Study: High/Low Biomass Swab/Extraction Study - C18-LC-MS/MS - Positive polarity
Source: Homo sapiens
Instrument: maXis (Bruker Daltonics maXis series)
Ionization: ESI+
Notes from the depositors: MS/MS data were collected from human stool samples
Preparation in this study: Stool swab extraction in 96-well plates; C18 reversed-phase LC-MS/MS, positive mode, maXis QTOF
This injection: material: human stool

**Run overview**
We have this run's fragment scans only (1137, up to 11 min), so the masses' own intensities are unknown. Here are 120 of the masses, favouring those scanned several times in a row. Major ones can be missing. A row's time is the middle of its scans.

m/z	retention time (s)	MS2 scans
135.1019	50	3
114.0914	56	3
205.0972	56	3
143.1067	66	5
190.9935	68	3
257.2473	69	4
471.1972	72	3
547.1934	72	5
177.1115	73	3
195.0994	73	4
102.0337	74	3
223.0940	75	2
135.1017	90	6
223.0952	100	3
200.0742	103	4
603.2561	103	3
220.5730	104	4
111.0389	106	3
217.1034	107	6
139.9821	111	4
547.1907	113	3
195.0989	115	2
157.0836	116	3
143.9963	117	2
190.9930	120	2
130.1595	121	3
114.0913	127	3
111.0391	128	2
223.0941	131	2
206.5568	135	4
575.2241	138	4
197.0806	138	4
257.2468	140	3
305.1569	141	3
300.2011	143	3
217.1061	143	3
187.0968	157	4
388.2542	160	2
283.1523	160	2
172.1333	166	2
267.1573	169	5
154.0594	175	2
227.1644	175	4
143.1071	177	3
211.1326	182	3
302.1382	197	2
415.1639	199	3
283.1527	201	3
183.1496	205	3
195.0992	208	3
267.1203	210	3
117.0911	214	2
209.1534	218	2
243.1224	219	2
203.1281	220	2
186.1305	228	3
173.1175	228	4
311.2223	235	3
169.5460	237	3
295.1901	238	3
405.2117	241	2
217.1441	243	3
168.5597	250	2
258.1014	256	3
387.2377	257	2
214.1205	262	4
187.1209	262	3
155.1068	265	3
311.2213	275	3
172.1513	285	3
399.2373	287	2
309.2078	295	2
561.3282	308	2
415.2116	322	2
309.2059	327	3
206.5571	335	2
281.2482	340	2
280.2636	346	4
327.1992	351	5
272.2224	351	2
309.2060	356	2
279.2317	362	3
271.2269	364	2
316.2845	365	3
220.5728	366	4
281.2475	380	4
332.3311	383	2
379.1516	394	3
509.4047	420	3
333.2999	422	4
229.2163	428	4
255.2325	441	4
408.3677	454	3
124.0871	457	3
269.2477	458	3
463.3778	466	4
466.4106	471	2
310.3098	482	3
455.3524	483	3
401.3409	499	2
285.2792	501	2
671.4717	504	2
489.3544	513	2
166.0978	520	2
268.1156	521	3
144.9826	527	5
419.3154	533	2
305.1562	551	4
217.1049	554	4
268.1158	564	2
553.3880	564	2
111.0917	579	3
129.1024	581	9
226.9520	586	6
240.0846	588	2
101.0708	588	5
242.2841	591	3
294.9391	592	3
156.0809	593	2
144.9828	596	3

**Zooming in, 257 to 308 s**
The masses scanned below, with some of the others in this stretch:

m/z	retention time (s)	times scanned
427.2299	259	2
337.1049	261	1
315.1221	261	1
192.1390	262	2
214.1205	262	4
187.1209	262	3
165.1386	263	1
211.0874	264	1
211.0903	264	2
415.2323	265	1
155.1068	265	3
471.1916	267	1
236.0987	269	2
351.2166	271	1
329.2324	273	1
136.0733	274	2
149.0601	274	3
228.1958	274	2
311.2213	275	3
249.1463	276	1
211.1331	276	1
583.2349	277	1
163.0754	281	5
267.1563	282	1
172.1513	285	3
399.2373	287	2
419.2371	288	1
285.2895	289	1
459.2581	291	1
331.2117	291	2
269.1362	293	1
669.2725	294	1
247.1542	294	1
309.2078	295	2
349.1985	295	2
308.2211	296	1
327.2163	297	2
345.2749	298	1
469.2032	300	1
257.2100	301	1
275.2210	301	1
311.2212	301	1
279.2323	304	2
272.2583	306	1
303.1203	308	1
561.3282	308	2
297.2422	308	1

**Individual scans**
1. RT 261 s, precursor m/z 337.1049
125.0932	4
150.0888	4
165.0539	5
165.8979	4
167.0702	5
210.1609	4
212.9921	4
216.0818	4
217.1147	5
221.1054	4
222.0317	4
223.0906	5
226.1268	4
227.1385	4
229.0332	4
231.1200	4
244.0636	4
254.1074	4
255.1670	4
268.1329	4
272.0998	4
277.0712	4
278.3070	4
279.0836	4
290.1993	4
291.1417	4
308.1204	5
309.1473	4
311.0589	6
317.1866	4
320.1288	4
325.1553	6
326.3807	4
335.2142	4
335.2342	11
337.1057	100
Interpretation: Tentative composition C18H18NaO5+. This ion alone may not settle the call.

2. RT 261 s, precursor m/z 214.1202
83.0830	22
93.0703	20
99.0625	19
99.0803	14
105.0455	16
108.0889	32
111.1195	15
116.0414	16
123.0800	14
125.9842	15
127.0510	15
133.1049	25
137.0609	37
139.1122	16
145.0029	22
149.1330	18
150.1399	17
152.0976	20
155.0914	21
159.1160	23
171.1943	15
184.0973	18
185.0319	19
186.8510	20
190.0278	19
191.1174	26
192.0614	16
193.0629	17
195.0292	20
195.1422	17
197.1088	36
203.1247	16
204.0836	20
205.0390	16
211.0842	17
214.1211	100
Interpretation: Ion formula C12H17NNaO+; adduct and structure open. This ion alone may not settle the call. Much of the strong signal is not assigned to this ion.

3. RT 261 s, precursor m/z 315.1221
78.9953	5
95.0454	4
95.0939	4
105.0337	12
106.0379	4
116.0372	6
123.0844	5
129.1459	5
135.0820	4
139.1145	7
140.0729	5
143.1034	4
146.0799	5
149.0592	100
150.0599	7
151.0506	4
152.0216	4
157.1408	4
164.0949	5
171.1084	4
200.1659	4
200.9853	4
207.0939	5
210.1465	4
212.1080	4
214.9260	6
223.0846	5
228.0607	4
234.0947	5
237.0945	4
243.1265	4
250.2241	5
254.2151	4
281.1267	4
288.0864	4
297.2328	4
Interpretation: [M+H]+ of C18H18O5; a weak lead is Diethylene glycol dibenzoate, O=C(OCCOCCOC(=O)c1ccccc1)c1ccccc1 or something close to it. This scan alone may not settle the call. (p = 0.53).
Annotated peaks:
  105.0337: C7H5O+
  149.0592: C9H9O2+ loss of C9H10O3
Possible structures for C18H18O5 [M+H]+ (probability):
  Diethylene glycol dibenzoate, O=C(OCCOCCOC(=O)c1ccccc1)c1ccccc1 (0.35)
  something else (0.65)

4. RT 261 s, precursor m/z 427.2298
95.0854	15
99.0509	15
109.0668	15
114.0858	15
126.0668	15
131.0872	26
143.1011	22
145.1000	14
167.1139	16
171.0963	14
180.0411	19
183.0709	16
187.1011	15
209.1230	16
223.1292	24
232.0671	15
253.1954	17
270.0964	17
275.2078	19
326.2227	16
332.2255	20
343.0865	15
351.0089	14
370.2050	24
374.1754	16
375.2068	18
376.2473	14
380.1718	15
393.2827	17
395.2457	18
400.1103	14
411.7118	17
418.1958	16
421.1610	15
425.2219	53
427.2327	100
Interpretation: Ion formula C20H36NaO8+; adduct and structure open. This ion alone may not settle the call. Much of the strong signal is not assigned to this ion.

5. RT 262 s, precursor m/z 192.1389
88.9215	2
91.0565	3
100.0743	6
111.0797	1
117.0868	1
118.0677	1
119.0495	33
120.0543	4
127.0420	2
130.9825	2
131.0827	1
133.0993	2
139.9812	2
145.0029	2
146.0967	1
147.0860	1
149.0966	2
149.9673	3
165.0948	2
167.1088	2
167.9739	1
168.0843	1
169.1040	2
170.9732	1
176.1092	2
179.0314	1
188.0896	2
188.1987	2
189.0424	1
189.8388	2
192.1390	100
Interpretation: Ion C12H18NO+, likely [M+H]+ of C12H17NO; structure open. (p = 1.00). Class: Benzene and substituted derivatives.
Annotated peaks:
  100.0743: C5H10NO+ loss of C7H8
  119.0495: C8H7O+ loss of C4H11N
  146.0967: C10H12N+ loss of C2H6O
  149.0966: C10H13O+ loss of C2H5N
  192.1390: C12H18NO+ (precursor)
Possible structures for C12H17NO [M+H]+ (probability):
  DEET, CCN(CC)C(=O)c1cccc(C)c1 (0.32)
  N,N-diethyl-4-methylbenzamide, CCN(CC)C(=O)c1ccc(C)cc1 (0.12)
  N,N-diethyl-2-methylbenzamide, CCN(CC)C(=O)c1ccccc1C (0.04)
  something else (0.52)

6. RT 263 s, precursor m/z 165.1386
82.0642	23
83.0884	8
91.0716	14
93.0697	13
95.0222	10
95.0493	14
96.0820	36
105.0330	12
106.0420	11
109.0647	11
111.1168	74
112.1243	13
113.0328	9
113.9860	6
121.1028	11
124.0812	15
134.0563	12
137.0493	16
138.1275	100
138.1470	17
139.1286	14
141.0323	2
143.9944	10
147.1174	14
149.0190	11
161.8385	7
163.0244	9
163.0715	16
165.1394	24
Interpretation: Ion C10H17N2+, likely [M+H]+ of C10H16N2; structure open. (p = 0.79).
Annotated peaks:
  82.0642: C5H8N+ loss of C5H9N
  93.0697: C7H9+ loss of C3H8N2
  96.0820: C6H10N+ loss of C4H7N
  111.1168: C8H15+ loss of C2H2N2
  138.1275: C9H16N+ loss of HCN
  165.1394: C10H17N2+ (precursor)
Possible structures for C10H16N2 [M+H]+ (probability):
  2,5-diisocyano-2,4-dimethylhexane, [C-]#[N+]C(C)C(C)CC(C)(C)[N+]#[C-] (0.12)
  1-isocyano-4-(isocyanomethyl)heptane, [C-]#[N+]CCCC(CCC)C[N+]#[C-] (0.08)
  something else (0.80)

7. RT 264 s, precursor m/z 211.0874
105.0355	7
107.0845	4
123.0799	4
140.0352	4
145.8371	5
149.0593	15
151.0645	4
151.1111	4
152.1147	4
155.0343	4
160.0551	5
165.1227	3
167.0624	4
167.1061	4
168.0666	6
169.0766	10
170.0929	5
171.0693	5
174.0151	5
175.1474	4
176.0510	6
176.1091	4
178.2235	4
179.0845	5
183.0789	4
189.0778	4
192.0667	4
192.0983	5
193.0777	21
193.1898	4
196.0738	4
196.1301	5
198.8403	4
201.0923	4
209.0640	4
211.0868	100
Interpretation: Tentative composition C13H11N2O+.

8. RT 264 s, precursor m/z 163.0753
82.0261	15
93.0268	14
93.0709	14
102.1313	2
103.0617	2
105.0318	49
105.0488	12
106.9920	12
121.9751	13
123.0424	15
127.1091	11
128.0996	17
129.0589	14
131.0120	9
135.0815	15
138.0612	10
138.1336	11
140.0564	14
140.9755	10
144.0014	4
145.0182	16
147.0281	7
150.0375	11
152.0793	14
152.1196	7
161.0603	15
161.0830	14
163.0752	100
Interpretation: Tentative composition C10H11O2+. This scan alone may not settle the call. Much of the strong signal is not assigned to this ion.

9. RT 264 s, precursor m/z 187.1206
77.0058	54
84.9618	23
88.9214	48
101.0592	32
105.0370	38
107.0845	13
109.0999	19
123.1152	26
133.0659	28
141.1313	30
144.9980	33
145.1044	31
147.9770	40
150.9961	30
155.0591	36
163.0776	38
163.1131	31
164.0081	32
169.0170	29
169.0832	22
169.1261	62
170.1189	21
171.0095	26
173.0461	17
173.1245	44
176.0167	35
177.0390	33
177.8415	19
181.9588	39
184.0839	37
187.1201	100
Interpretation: Elutes with scan 6, and together they fit one molecule, C10H16N2, as [M+H]+ there and [M+Na]+ here. That would make the ion C10H16N2Na+.

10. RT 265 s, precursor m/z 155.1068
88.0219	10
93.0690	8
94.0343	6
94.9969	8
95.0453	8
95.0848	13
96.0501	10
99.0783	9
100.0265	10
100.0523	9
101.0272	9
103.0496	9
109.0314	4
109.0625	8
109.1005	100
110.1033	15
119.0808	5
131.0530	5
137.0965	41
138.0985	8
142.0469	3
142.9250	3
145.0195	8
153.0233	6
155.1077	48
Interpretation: Ion formula C9H15O2+; adduct and structure open. This scan alone may not settle the call. (p = 0.97).
Annotated peaks:
  93.0690: C7H9+ loss of C2H6O2
  95.0848: C7H11+ loss of C2H4O2
  109.1005: C8H13+ loss of CH2O2
  137.0965: C9H13O+ loss of H2O
  155.1077: C9H15O2+ (precursor)

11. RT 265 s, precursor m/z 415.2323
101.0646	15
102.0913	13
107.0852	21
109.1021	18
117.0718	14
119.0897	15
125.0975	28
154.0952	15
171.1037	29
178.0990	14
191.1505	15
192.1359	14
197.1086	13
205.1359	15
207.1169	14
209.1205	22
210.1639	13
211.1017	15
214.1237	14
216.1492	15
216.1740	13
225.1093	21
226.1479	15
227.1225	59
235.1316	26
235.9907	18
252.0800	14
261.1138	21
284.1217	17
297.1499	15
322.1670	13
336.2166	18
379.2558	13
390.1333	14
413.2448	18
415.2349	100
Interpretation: Tentative composition C21H35O8+. This ion alone may not settle the call. Much of the strong signal is not assigned to this ion.

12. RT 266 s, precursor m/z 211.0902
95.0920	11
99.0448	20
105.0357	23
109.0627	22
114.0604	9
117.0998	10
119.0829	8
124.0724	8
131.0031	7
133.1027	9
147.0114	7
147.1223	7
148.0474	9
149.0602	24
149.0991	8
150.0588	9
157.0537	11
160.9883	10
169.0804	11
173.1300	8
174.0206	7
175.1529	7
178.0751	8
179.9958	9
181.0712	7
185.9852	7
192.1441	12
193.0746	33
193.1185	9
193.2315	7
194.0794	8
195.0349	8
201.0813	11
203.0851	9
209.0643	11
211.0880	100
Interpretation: Losses from the precursor: C2H2O to 169.0804.

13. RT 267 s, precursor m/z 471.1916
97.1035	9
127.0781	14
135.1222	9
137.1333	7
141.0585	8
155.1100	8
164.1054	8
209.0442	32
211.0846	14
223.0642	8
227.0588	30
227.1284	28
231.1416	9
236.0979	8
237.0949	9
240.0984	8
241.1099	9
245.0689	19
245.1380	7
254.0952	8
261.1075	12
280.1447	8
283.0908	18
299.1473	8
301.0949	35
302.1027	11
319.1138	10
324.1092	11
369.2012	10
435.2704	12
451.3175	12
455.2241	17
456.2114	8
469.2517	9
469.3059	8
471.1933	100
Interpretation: Low-mass fragments fit 137.1333 C10H17+.

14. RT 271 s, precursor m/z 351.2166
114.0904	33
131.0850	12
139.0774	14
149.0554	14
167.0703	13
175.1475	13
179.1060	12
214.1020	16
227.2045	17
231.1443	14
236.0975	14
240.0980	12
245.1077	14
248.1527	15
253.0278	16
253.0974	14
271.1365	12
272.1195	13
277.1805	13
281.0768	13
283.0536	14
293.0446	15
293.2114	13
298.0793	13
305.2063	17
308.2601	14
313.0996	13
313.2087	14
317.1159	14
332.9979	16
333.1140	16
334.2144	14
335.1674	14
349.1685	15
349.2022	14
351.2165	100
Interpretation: Tentative composition C20H31O5+. This scan alone may not settle the call. Much of the strong signal is not assigned to this ion.

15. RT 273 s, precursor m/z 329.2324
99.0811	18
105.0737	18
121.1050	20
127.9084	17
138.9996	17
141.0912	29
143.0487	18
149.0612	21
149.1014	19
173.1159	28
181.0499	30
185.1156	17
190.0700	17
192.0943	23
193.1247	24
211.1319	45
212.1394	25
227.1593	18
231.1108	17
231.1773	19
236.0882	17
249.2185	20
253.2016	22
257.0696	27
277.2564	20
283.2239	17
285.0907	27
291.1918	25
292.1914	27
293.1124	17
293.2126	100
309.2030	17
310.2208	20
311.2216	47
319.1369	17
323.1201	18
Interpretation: Tentative composition C18H33O5+.

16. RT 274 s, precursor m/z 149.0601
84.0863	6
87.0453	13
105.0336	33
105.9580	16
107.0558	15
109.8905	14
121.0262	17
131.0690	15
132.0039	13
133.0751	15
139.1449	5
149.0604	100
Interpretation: Tentative composition C9H9O2+.

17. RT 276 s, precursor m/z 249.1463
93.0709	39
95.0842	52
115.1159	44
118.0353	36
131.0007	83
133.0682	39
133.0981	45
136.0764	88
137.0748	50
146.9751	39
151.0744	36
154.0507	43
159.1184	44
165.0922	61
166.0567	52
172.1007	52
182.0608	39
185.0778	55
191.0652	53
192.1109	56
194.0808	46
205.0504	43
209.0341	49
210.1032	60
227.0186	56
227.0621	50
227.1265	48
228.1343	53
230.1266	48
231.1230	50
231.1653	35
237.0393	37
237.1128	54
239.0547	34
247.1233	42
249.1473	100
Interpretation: Tentative composition C13H22NaO3+. This ion alone may not settle the call. Much of the strong signal is not assigned to this ion.

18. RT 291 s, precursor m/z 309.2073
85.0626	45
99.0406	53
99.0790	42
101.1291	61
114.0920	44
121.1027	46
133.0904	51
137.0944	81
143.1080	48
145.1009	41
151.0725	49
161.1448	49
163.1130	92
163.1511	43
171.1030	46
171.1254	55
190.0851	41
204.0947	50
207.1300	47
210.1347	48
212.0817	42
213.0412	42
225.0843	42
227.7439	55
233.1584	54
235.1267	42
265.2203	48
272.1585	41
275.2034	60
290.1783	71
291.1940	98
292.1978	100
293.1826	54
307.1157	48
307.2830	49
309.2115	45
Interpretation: Tentative composition C18H29O4+. Much of the strong signal is not assigned to this ion.

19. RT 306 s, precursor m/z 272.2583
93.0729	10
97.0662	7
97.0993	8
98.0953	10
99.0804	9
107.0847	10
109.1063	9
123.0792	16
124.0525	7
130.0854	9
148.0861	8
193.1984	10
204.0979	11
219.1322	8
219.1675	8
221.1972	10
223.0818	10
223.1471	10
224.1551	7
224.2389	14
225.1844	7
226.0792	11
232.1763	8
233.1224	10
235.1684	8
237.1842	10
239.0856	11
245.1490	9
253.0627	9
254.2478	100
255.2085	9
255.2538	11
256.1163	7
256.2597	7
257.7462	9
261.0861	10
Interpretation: Ion formula C16H34NO2+; adduct and structure open. (p = 0.92).
Annotated peaks:
  97.0662: C6H9O+
  98.0953: C6H12N+ loss of C10H22O2
  99.0804: C6H11O+ loss of C10H23NO
  107.0847: C8H11+
  123.0792: C8H11O+
  130.0854: C6H12NO2+ loss of C10H22
  224.2389: C15H30N+ loss of CH4O2
  254.2478: C16H32NO+ loss of H2O

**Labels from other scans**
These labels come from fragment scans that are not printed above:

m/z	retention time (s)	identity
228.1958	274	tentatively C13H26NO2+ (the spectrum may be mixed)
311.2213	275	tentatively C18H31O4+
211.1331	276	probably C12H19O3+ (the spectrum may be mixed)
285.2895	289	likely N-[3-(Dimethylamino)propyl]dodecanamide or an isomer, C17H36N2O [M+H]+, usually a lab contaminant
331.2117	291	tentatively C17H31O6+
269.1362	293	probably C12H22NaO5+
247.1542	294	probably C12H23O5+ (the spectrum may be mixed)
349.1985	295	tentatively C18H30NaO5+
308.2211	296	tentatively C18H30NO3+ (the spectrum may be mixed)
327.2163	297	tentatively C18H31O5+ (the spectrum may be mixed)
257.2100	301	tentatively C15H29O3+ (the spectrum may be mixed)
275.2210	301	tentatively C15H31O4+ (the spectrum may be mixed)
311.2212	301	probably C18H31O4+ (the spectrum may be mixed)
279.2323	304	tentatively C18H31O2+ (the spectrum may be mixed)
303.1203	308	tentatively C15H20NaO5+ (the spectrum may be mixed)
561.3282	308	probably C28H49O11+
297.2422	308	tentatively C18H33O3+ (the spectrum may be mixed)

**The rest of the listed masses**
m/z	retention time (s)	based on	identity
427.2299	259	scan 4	probably C20H36NaO8+ (the spectrum may be mixed)
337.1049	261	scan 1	tentatively C18H18NaO5+
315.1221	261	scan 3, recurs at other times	tentatively Diethylene glycol dibenzoate or an isomer, C18H18O5 [M+H]+, usually a lab contaminant (perhaps background, or a peak's tail)
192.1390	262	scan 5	probably C12H17NO [M+H]+
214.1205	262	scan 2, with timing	probably [M+Na]+ of the molecule that gives 192.1390 (C12H17NO)
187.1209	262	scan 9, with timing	probably [M+Na]+ of the molecule that gives 165.1386 (C10H16N2)
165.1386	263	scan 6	probably C10H16N2 [M+H]+
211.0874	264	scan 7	tentatively C13H11N2O+
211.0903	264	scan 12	unassigned
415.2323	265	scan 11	tentatively C21H35O8+ (the spectrum may be mixed)
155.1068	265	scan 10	probably C9H15O2+
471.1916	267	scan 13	unassigned
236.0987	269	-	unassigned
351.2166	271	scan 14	tentatively C20H31O5+ (the spectrum may be mixed)
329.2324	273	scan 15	tentatively C18H33O5+
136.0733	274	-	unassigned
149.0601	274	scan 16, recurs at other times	tentatively C9H9O2+ (perhaps background, or a peak's tail)
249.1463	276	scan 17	tentatively C13H22NaO3+ (the spectrum may be mixed)
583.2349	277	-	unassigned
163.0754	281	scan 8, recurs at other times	tentatively C10H11O2+ (the spectrum may be mixed) (perhaps background, or a peak's tail)
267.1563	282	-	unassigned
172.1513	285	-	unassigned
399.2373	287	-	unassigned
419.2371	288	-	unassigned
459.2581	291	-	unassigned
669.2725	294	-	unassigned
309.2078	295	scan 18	tentatively C18H29O4+ (the spectrum may be mixed)
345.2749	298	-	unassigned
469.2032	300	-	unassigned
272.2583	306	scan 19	C16H34NO2+

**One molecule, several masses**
- At 262 s, 2 masses probably come from one molecule, C12H17NO: 192.1390 [M+H]+ and 214.1205 [M+Na]+.
- At 263 s, 2 masses probably come from one molecule, C10H16N2: 165.1386 [M+H]+ and 187.1209 [M+Na]+.